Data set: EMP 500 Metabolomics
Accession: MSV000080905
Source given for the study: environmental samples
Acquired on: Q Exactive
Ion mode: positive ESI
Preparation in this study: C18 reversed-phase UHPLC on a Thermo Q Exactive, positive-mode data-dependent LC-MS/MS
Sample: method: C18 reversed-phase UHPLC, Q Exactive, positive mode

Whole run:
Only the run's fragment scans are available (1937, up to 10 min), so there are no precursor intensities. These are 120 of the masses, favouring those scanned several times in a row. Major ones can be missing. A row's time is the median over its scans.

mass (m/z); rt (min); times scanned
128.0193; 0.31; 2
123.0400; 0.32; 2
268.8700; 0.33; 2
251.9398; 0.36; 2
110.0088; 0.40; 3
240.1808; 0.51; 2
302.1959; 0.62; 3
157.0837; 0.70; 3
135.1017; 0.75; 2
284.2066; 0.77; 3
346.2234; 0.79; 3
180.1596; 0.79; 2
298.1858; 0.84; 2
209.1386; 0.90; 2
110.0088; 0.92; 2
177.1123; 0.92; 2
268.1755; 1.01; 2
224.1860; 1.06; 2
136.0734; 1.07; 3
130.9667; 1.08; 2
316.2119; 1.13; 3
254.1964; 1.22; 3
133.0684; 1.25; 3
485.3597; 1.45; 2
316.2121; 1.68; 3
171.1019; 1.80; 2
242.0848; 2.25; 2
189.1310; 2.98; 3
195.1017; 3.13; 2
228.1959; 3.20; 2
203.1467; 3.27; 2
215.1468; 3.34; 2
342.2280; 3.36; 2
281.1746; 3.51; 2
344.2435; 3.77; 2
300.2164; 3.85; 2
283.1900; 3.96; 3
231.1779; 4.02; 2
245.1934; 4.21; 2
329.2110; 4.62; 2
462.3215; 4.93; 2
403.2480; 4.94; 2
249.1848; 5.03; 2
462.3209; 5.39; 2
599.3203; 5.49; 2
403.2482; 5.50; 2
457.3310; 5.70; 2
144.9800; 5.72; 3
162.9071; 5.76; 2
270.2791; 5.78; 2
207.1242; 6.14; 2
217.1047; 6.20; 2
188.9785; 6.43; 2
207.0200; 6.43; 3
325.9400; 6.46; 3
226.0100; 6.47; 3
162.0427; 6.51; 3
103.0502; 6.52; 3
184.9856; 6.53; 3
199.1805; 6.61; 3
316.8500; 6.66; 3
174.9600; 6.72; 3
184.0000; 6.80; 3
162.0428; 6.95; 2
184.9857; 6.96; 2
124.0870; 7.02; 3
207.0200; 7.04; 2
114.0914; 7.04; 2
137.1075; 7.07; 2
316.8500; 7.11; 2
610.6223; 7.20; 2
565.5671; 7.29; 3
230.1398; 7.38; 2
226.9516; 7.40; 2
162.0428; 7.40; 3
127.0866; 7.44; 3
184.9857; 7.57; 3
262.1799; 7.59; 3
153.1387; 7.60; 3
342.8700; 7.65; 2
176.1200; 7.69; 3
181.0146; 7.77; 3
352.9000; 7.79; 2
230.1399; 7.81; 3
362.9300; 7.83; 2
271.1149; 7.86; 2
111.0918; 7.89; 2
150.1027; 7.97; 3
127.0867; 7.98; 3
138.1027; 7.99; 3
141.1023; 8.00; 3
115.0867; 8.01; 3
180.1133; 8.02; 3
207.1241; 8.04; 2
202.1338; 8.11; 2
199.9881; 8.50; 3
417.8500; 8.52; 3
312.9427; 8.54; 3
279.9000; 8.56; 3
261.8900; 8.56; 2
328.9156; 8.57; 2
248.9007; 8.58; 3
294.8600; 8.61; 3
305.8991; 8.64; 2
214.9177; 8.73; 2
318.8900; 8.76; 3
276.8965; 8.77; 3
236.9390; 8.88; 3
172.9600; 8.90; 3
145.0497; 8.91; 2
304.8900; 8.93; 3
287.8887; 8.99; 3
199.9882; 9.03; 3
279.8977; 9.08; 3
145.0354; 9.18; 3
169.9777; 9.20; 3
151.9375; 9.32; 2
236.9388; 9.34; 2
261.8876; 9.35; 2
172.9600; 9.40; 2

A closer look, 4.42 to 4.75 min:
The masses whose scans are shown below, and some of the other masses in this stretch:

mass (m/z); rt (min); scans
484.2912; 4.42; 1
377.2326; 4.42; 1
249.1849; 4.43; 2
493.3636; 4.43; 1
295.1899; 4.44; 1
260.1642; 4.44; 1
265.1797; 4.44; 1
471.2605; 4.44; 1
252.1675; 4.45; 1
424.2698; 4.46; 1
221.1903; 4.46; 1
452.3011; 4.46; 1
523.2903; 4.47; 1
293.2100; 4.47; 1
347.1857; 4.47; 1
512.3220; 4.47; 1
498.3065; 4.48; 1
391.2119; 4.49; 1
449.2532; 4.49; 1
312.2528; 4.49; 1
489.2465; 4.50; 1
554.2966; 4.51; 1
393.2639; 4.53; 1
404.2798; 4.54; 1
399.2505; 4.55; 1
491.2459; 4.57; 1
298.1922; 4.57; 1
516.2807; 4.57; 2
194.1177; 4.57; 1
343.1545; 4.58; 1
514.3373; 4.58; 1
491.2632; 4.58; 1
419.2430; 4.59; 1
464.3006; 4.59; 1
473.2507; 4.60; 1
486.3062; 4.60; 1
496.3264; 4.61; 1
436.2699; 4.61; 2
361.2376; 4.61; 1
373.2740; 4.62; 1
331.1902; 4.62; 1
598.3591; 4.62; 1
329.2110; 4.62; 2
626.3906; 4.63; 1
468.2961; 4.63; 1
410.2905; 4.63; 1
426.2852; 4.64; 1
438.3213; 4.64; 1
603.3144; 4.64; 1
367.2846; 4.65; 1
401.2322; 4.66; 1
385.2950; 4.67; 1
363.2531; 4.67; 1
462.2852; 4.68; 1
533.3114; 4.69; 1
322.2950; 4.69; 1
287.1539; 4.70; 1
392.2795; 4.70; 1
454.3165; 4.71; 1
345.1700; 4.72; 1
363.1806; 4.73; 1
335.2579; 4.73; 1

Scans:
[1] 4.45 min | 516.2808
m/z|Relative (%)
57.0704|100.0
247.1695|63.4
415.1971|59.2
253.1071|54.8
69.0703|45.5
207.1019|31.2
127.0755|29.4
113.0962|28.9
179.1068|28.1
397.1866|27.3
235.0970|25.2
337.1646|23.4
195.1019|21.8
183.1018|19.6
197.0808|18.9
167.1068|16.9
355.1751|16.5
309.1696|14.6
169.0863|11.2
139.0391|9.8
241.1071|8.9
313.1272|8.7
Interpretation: Ion C25H42NO10+, likely [M+NH4]+ of C25H38O10; structure open.
Peak formulas, by exact mass: 57.0704: C4H9+; 69.0703: C5H9+; 113.0962: C7H13O+; 127.0755: C7H11O2+; 139.0391: C7H7O3+; 167.1068: C10H15O2+; 169.0863: C9H13O3+; 179.1068: C11H15O2+; 183.1018: C10H15O3+; 195.1019: C11H15O3+; 197.0808: C10H13O4+; 207.1019: C12H15O3+; 235.0970: C13H15O4+; 241.1071: C12H17O5+; 247.1695: C16H23O2+; 253.1071: C13H17O5+; 309.1696: C17H25O5+; 313.1272: C15H21O7+; 337.1646: C18H25O6+; 355.1751: C18H27O7+; 397.1866: C20H29O8+; 415.1971: C20H31O9+

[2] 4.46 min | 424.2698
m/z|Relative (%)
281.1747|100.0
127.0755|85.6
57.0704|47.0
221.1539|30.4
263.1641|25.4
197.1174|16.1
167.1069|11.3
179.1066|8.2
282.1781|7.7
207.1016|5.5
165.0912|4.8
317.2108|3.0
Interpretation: Ion C23H38NO6+, likely [M+NH4]+ of C23H34O6; structure open.
Peak formulas, by exact mass: 57.0704: C4H9+; 127.0755: C7H11O2+; 165.0912: C10H13O2+; 167.1069: C10H15O2+; 179.1066: C11H15O2+; 197.1174: C11H17O3+; 207.1016: C12H15O3+; 221.1539: C14H21O2+; 263.1641: C16H23O3+; 281.1747: C16H25O4+

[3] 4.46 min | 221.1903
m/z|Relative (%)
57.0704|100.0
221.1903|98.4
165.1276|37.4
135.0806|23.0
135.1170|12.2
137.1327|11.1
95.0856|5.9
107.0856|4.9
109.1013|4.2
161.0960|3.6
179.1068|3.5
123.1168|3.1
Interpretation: Ion formula C15H25O+; adduct and structure open.
Peak formulas, by exact mass: 57.0704: C4H9+; 95.0856: C7H11+; 107.0856: C8H11+; 109.1013: C8H13+; 135.0806: C9H11O+ loss of C6H14; 135.1170: C10H15+ loss of C5H10O; 137.1327: C10H17+ loss of C5H8O; 165.1276: C11H17O+ loss of C4H8; 221.1903: C15H25O+ (precursor)

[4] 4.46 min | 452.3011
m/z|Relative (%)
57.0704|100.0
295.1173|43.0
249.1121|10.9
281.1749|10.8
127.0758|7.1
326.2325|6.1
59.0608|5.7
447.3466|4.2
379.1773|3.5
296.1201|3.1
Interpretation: Tentative formulas, best first: C25H42NO6+ 0.80. Under C25H42NO6+: assigned ions: 326.2325 C18H32NO4+, 295.1173 C15H19O6+, 281.1749 C16H25O4+, 249.1121 C14H17O4+, 127.0758 C7H11O2+, 57.0704 C4H9+. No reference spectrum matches.

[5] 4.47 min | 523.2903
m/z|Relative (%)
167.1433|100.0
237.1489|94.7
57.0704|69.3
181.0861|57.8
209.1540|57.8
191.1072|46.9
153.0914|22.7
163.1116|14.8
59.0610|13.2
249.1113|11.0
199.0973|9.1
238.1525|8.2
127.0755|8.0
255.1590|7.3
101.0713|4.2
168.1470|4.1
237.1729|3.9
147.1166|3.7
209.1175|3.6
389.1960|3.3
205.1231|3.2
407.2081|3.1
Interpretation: Fragments with one fitting formula: 59.0610 C2H7N2+, 57.0704 C4H9+. Formula: undetermined. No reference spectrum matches.

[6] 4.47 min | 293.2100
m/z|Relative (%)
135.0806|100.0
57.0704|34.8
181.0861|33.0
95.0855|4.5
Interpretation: Tentative composition C18H29O3+.
Peak formulas, by exact mass: 57.0704: C4H9+; 95.0855: C7H11+; 135.0806: C9H11O+; 181.0861: C10H13O3+

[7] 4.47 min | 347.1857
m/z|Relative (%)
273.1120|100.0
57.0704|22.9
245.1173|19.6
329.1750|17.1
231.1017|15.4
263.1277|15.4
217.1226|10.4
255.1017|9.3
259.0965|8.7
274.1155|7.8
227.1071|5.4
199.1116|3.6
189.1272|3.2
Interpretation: Ion formula C20H27O5+; adduct and structure open.
Peak formulas, by exact mass: 57.0704: C4H9+; 217.1226: C14H17O2+; 227.1071: C15H15O2+; 231.1017: C14H15O3+; 245.1173: C15H17O3+; 259.0965: C15H15O4+ loss of C5H12O; 263.1277: C15H19O4+ loss of C5H8O; 273.1120: C16H17O4+ loss of C4H10O; 329.1750: C20H25O4+ loss of H2O

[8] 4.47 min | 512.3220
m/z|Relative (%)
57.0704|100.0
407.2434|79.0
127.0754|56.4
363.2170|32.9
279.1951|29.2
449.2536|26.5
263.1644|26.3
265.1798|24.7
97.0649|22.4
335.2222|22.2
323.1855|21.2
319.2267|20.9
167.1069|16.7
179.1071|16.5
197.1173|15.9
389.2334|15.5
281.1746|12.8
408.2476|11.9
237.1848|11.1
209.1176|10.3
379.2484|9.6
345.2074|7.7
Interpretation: Ion C27H46NO8+, likely [M+NH4]+ of C27H42O8; structure open.
Peak formulas, by exact mass: 57.0704: C4H9+; 97.0649: C6H9O+; 127.0754: C7H11O2+; 167.1069: C10H15O2+; 179.1071: C11H15O2+; 197.1173: C11H17O3+; 209.1176: C12H17O3+; 237.1848: C15H25O2+; 263.1644: C16H23O3+; 265.1798: C16H25O3+; 279.1951: C17H27O3+; 281.1746: C16H25O4+; 319.2267: C20H31O3+; 323.1855: C18H27O5+; 335.2222: C20H31O4+; 363.2170: C21H31O5+; 379.2484: C22H35O5+; 407.2434: C23H35O6+; 449.2536: C25H37O7+

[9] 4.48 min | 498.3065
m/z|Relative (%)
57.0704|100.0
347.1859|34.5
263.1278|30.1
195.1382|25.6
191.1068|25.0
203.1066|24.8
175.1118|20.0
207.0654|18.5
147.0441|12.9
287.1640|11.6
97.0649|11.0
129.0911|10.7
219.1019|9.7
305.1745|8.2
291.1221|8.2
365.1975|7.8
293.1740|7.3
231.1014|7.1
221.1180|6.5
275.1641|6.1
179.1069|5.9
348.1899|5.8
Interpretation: Ion C26H44NO8+, likely [M+NH4]+ of C26H40O8; structure open.
Peak formulas, by exact mass: 57.0704: C4H9+; 97.0649: C6H9O+; 129.0911: C7H13O2+; 147.0441: C9H7O2+; 175.1118: C12H15O+; 179.1069: C11H15O2+; 191.1068: C12H15O2+; 195.1382: C12H19O2+; 203.1066: C13H15O2+; 207.0654: C11H11O4+; 219.1019: C13H15O3+; 221.1180: C13H17O3+; 231.1014: C14H15O3+; 263.1278: C15H19O4+; 275.1641: C17H23O3+; 293.1740: C17H25O4+; 305.1745: C18H25O4+; 365.1975: C20H29O6+

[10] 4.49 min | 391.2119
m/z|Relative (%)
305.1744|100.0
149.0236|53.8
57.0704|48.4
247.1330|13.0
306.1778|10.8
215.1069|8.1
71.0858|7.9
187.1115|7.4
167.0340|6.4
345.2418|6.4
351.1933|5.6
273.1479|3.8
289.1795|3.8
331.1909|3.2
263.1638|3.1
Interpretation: Tentative composition C22H31O6+.
Peak formulas, by exact mass: 57.0704: C4H9+; 71.0858: C5H11+; 149.0236: C8H5O3+; 167.0340: C8H7O4+; 187.1115: C13H15O+; 215.1069: C14H15O2+; 247.1330: C15H19O3+; 305.1744: C18H25O4+ loss of C4H6O2

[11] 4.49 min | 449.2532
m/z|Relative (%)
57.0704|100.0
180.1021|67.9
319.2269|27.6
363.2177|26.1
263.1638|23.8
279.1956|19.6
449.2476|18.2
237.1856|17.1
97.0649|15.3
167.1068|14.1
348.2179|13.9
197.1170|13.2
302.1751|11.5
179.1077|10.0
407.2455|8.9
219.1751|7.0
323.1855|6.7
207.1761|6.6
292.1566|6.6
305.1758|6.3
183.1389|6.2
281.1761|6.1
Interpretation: Tentative composition C25H37O7+. Another ion of the same compound would help confirm this.
Peak formulas, by exact mass: 57.0704: C4H9+; 97.0649: C6H9O+; 167.1068: C10H15O2+; 179.1077: C11H15O2+; 183.1389: C11H19O2+; 197.1170: C11H17O3+; 219.1751: C15H23O+; 237.1856: C15H25O2+; 263.1638: C16H23O3+; 279.1956: C17H27O3+; 281.1761: C16H25O4+; 305.1758: C18H25O4+; 319.2269: C20H31O3+; 323.1855: C18H27O5+; 363.2177: C21H31O5+ loss of C4H6O2; 407.2455: C23H35O6+ loss of C2H2O

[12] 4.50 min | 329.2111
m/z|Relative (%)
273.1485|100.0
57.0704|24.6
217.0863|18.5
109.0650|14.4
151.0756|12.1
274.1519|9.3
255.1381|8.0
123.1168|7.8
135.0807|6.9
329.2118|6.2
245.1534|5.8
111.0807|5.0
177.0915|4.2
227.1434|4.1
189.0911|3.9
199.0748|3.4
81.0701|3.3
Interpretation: Ion formula C21H29O3+; adduct and structure open.
Peak formulas, by exact mass: 57.0704: C4H9+; 109.0650: C7H9O+; 111.0807: C7H11O+; 123.1168: C9H15+; 135.0807: C9H11O+; 151.0756: C9H11O2+; 177.0915: C11H13O2+; 217.0863: C13H13O3+; 227.1434: C16H19O+; 245.1534: C16H21O2+ loss of C5H8O; 255.1381: C17H19O2+ loss of C4H10O; 273.1485: C17H21O3+ loss of C4H8; 329.2118: C21H29O3+ (precursor)

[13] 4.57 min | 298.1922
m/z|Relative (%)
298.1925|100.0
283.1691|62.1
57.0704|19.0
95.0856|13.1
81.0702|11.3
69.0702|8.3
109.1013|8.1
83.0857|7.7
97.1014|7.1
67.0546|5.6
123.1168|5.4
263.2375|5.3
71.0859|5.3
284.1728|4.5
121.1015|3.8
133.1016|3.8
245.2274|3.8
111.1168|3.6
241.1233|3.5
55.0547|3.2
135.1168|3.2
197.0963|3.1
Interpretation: Fragments with one fitting formula: 135.1168 C10H15+, 133.1016 C10H13+, 123.1168 C9H15+, 121.1015 C9H13+, 111.1168 C8H15+, 109.1013 C8H13+, 97.1014 C7H13+, 95.0856 C7H11+, 83.0857 C6H11+, 81.0702 C6H9+, 71.0859 C5H11+, 69.0702 C5H9+, 67.0546 C5H7+, 57.0704 C4H9+, 55.0547 C4H7+. Tentative formulas, best first: C18H24N3O+ 0.29. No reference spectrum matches.

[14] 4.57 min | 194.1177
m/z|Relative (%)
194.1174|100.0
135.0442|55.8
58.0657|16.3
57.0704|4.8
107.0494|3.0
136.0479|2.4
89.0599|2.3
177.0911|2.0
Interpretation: Ion C11H16NO2+, likely [M]+ of C11H16NO2; structure open.
Peak formulas, by exact mass: 57.0704: C4H9+; 58.0657: C3H8N+; 107.0494: C7H7O+ loss of C4H9NO; 135.0442: C8H7O2+ loss of C3H9N; 194.1174: C11H16NO2+ (precursor)
Structure candidates for C11H16NO2 [M]+, most likely first: (4-carboxyphenyl)methyl-trimethylazanium, C[N+](C)(C)Cc1ccc(C(=O)O)cc1: 0.57; (3-carboxyphenyl)methyl-trimethylazanium, C[N+](C)(C)Cc1cccc(C(=O)O)c1: 0.06; something else: 0.37

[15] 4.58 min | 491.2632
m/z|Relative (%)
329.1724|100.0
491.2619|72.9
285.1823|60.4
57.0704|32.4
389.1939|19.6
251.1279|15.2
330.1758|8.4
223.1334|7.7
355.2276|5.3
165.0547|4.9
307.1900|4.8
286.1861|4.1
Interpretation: Ion C25H40NaO8+, likely [M+Na]+ of C25H40O8; structure open. Another ion of the same compound would help confirm this.
Peak formulas, by exact mass: 57.0704: C4H9+; 165.0547: C9H9O3+; 223.1334: C13H19O3+; 251.1279: C14H19O4+; 285.1823: C17H26NaO2+; 329.1724: C18H26NaO4+; 355.2276: C23H31O3+; 389.1939: C20H30NaO6+; 491.2619: C25H40NaO8+ (precursor)

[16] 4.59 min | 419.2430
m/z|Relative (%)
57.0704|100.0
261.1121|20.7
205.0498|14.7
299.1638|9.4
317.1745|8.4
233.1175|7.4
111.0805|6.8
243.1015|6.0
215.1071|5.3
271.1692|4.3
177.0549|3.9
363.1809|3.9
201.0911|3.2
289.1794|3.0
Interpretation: Ion C24H35O6+, likely [M+H]+ of C24H34O6; structure open.
Peak formulas, by exact mass: 57.0704: C4H9+; 111.0805: C7H11O+; 205.0498: C11H9O4+; 215.1071: C14H15O2+; 233.1175: C14H17O3+; 243.1015: C15H15O3+; 261.1121: C15H17O4+; 271.1692: C18H23O2+; 299.1638: C19H23O3+; 317.1745: C19H25O4+

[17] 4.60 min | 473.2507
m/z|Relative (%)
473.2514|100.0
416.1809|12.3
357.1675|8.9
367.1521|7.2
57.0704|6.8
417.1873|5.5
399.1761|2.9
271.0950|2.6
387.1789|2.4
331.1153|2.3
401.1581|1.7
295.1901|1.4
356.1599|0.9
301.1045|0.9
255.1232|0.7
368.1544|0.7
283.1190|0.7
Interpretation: Tentative composition C25H38NaO7+.
Peak formulas, by exact mass: 57.0704: C4H9+; 255.1232: C13H19O5+; 271.0950: C14H16NaO4+; 283.1190: C14H19O6+; 295.1901: C17H27O4+; 301.1045: C15H18NaO5+; 331.1153: C16H20NaO6+; 357.1675: C19H26NaO5+; 399.1761: C21H28NaO6+ loss of C4H10O; 401.1581: C20H26NaO7+ loss of C5H12; 416.1809: C21H29NaO7+•; 417.1873: C21H30NaO7+ loss of C4H8; 473.2514: C25H38NaO7+ (precursor)

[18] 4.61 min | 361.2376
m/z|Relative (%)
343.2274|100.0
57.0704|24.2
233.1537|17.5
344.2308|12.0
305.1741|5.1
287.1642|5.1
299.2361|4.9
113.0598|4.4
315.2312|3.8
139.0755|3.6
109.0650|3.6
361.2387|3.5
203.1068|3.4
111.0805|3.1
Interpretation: Ion formula C22H33O4+; adduct and structure open.
Peak formulas, by exact mass: 57.0704: C4H9+; 113.0598: C6H9O2+; 233.1537: C15H21O2+; 287.1642: C18H23O3+ loss of C4H10O; 299.2361: C21H31O+ loss of CH2O3; 305.1741: C18H25O4+ loss of C4H8; 343.2274: C22H31O3+ loss of H2O; 361.2387: C22H33O4+ (precursor)

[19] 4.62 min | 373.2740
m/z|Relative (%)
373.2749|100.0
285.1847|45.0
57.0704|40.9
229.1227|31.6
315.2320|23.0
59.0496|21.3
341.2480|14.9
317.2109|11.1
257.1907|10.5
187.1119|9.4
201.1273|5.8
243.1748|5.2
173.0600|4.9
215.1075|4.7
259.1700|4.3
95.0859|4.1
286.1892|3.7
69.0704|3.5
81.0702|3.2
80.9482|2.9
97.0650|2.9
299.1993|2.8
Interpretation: Tentative composition C24H37O3+.
Peak formulas, by exact mass: 57.0704: C4H9+; 59.0496: C3H7O+; 69.0704: C5H9+; 81.0702: C6H9+; 95.0859: C7H11+; 97.0650: C6H9O+; 173.0600: C11H9O2+; 187.1119: C13H15O+; 201.1273: C14H17O+; 215.1075: C14H15O2+; 229.1227: C15H17O2+; 243.1748: C17H23O+; 257.1907: C18H25O+; 259.1700: C17H23O2+; 285.1847: C19H25O2+ loss of C5H12O; 299.1993: C20H27O2+ loss of C4H10O; 315.2320: C21H31O2+ loss of C3H6O; 317.2109: C20H29O3+ loss of C4H8; 341.2480: C23H33O2+ loss of CH4O; 373.2749: C24H37O3+ (precursor)

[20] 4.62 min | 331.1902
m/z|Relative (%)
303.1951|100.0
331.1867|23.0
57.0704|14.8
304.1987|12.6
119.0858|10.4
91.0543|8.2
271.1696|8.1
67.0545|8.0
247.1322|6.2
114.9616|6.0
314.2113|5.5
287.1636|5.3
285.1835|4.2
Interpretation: Ion formula C20H27O4+; adduct and structure open.
Peak formulas, by exact mass: 57.0704: C4H9+; 67.0545: C5H7+; 91.0543: C7H7+; 119.0858: C9H11+; 247.1322: C15H19O3+ loss of C5H8O; 271.1696: C18H23O2+ loss of C2H4O2; 287.1636: C18H23O3+ loss of C2H4O; 303.1951: C19H27O3+ loss of CO

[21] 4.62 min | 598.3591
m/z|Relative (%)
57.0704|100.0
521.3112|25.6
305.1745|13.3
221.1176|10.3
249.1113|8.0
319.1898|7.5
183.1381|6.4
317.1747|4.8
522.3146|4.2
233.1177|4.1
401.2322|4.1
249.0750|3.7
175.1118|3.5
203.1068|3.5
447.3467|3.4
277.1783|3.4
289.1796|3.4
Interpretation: Ion C31H52NO10+, likely [M+NH4]+ of C31H48O10; structure open.
Peak formulas, by exact mass: 57.0704: C4H9+; 183.1381: C11H19O2+; 221.1176: C13H17O3+; 233.1177: C14H17O3+; 249.1113: C14H17O4+; 305.1745: C18H25O4+; 317.1747: C19H25O4+; 319.1898: C19H27O4+; 521.3112: C29H45O8+ loss of C2H7NO2

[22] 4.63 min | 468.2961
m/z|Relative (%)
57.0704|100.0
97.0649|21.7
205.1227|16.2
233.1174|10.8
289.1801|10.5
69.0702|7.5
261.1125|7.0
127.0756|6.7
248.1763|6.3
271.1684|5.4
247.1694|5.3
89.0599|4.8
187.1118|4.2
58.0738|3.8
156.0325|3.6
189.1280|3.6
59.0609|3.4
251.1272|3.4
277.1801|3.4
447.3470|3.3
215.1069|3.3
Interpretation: Ion C25H42NO7+, likely [M+NH4]+ of C25H38O7; structure open.
Peak formulas, by exact mass: 57.0704: C4H9+; 69.0702: C5H9+; 97.0649: C6H9O+; 127.0756: C7H11O2+; 187.1118: C13H15O+; 205.1227: C13H17O2+; 233.1174: C14H17O3+; 247.1694: C16H23O2+; 289.1801: C18H25O3+

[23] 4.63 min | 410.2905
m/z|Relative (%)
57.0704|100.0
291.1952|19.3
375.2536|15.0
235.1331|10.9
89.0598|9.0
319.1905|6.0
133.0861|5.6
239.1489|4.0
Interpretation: Ion C23H40NO5+, likely [M+NH4]+ of C23H36O5; structure open.
Peak formulas, by exact mass: 57.0704: C4H9+; 235.1331: C14H19O3+; 291.1952: C18H27O3+; 375.2536: C23H35O4+ loss of H2O + NH3

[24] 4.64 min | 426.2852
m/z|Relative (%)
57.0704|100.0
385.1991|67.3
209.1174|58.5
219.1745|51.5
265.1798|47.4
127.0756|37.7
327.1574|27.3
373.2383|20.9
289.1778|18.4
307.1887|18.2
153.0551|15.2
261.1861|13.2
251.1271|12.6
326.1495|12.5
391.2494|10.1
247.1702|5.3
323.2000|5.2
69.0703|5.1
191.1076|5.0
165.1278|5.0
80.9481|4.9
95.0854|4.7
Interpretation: Tentative composition C23H40NO6+.
Peak formulas, by exact mass: 57.0704: C4H9+; 69.0703: C5H9+; 95.0854: C7H11+; 127.0756: C7H11O2+; 153.0551: C8H9O3+; 165.1278: C11H17O+; 191.1076: C12H15O2+; 209.1174: C12H17O3+; 219.1745: C15H23O+; 247.1702: C16H23O2+; 251.1271: C14H19O4+; 261.1861: C17H25O2+; 265.1798: C16H25O3+; 323.2000: C22H27O2+; 373.2383: C23H33O4+ loss of 2 H2O + NH3; 391.2494: C23H35O5+ loss of H2O + NH3

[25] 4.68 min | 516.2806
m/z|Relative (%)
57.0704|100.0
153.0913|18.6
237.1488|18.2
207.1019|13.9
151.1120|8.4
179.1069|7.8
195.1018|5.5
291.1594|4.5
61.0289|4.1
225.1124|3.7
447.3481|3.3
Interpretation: Ion C25H42NO10+, likely [M+NH4]+ of C25H38O10; structure open.
Peak formulas, by exact mass: 57.0704: C4H9+; 61.0289: C2H5O2+; 151.1120: C10H15O+; 153.0913: C9H13O2+; 179.1069: C11H15O2+; 195.1018: C11H15O3+; 207.1019: C12H15O3+; 237.1488: C14H21O3+; 291.1594: C17H23O4+

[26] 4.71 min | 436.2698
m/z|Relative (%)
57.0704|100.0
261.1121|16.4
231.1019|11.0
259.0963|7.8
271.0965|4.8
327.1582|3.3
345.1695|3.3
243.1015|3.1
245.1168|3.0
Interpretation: Elutes with scan 16, and the two masses fit one molecule, C24H34O6, as [M+H]+ there and [M+NH4]+ here. The ion is then C24H38NO6+.
Peak formulas, by exact mass: 57.0704: C4H9+; 231.1019: C14H15O3+; 261.1121: C15H17O4+

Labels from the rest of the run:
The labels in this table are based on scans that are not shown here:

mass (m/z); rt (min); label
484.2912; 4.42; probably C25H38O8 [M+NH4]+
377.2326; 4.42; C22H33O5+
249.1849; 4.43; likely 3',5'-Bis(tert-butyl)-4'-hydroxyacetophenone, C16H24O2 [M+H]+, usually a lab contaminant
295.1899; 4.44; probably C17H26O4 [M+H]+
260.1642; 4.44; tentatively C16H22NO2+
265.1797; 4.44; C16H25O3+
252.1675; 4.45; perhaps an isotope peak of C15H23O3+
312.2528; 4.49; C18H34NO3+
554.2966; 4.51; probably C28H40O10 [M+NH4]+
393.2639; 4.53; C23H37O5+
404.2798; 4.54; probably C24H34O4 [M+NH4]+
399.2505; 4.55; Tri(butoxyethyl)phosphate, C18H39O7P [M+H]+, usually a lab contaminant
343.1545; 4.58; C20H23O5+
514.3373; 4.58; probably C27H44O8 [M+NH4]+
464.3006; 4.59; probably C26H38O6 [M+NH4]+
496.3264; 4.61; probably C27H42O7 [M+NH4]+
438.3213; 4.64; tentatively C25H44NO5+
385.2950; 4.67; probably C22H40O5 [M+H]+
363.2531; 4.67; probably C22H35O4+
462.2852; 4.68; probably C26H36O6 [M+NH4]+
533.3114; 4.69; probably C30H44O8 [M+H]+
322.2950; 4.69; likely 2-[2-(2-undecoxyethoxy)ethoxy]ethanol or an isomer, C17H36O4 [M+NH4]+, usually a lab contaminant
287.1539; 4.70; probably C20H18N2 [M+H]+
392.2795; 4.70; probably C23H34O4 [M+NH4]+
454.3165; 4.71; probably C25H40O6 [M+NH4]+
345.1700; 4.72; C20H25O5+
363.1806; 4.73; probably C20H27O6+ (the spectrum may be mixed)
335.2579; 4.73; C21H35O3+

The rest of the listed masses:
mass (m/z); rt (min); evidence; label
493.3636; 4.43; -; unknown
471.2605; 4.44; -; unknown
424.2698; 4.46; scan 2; probably C23H34O6 [M+NH4]+
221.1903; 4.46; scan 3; C15H25O+
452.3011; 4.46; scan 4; unknown
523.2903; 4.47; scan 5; unknown
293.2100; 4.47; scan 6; tentatively C18H29O3+
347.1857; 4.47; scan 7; C20H27O5+
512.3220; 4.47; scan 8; probably C27H42O8 [M+NH4]+
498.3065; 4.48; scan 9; probably C26H40O8 [M+NH4]+
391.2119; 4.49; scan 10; tentatively C22H31O6+
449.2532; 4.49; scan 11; tentatively C25H37O7+
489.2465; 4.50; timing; probably [M+Na]+ of the molecule that gives 484.2912 (C25H38O8)
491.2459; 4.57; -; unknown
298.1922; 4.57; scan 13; unknown
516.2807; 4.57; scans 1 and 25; probably C25H38O10 [M+NH4]+
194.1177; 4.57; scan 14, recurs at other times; probably C11H16NO2 [M]+ (perhaps background, or a peak's tail)
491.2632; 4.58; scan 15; probably C25H40O8 [M+Na]+
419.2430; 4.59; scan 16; probably C24H34O6 [M+H]+
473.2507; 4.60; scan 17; tentatively C25H38NaO7+
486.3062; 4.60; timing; probably [M+NH4]+ of the molecule that gives 491.2632 (C25H40O8)
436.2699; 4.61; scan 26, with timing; probably [M+NH4]+ of the molecule that gives 419.2430 (C24H34O6)
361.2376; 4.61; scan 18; C22H33O4+
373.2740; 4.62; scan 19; tentatively C24H37O3+
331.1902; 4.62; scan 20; C20H27O4+
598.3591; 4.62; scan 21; probably C31H48O10 [M+NH4]+
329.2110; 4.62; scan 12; C21H29O3+
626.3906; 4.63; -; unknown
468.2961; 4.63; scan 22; probably C25H38O7 [M+NH4]+
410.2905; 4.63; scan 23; probably C23H36O5 [M+NH4]+
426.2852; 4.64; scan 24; tentatively C23H40NO6+
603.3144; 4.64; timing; probably [M+Na]+ of the molecule that gives 598.3591 (C31H48O10)
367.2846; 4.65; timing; probably [M+H-H2O]+ of the molecule that gives 385.2950 (C22H40O5)
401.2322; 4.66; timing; probably [M+H-H2O]+ of the molecule that gives 419.2430 (C24H34O6)

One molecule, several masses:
- At 4.42 min, 2 masses probably come from one molecule, C25H38O8: 484.2912 [M+NH4]+ and 489.2465 [M+Na]+.
- At 4.58 min, 2 masses probably come from one molecule, C25H40O8: 491.2632 [M+Na]+ and 486.3062 [M+NH4]+.
- At 4.59 min, 3 masses probably come from one molecule, C24H34O6: 419.2430 [M+H]+, 436.2699 [M+NH4]+ and 401.2322 [M+H-H2O]+.
- At 4.62 min, 2 masses probably come from one molecule, C31H48O10: 598.3591 [M+NH4]+ and 603.3144 [M+Na]+.
- At 4.67 min, 2 masses probably come from one molecule, C22H40O5: 385.2950 [M+H]+ and 367.2846 [M+H-H2O]+.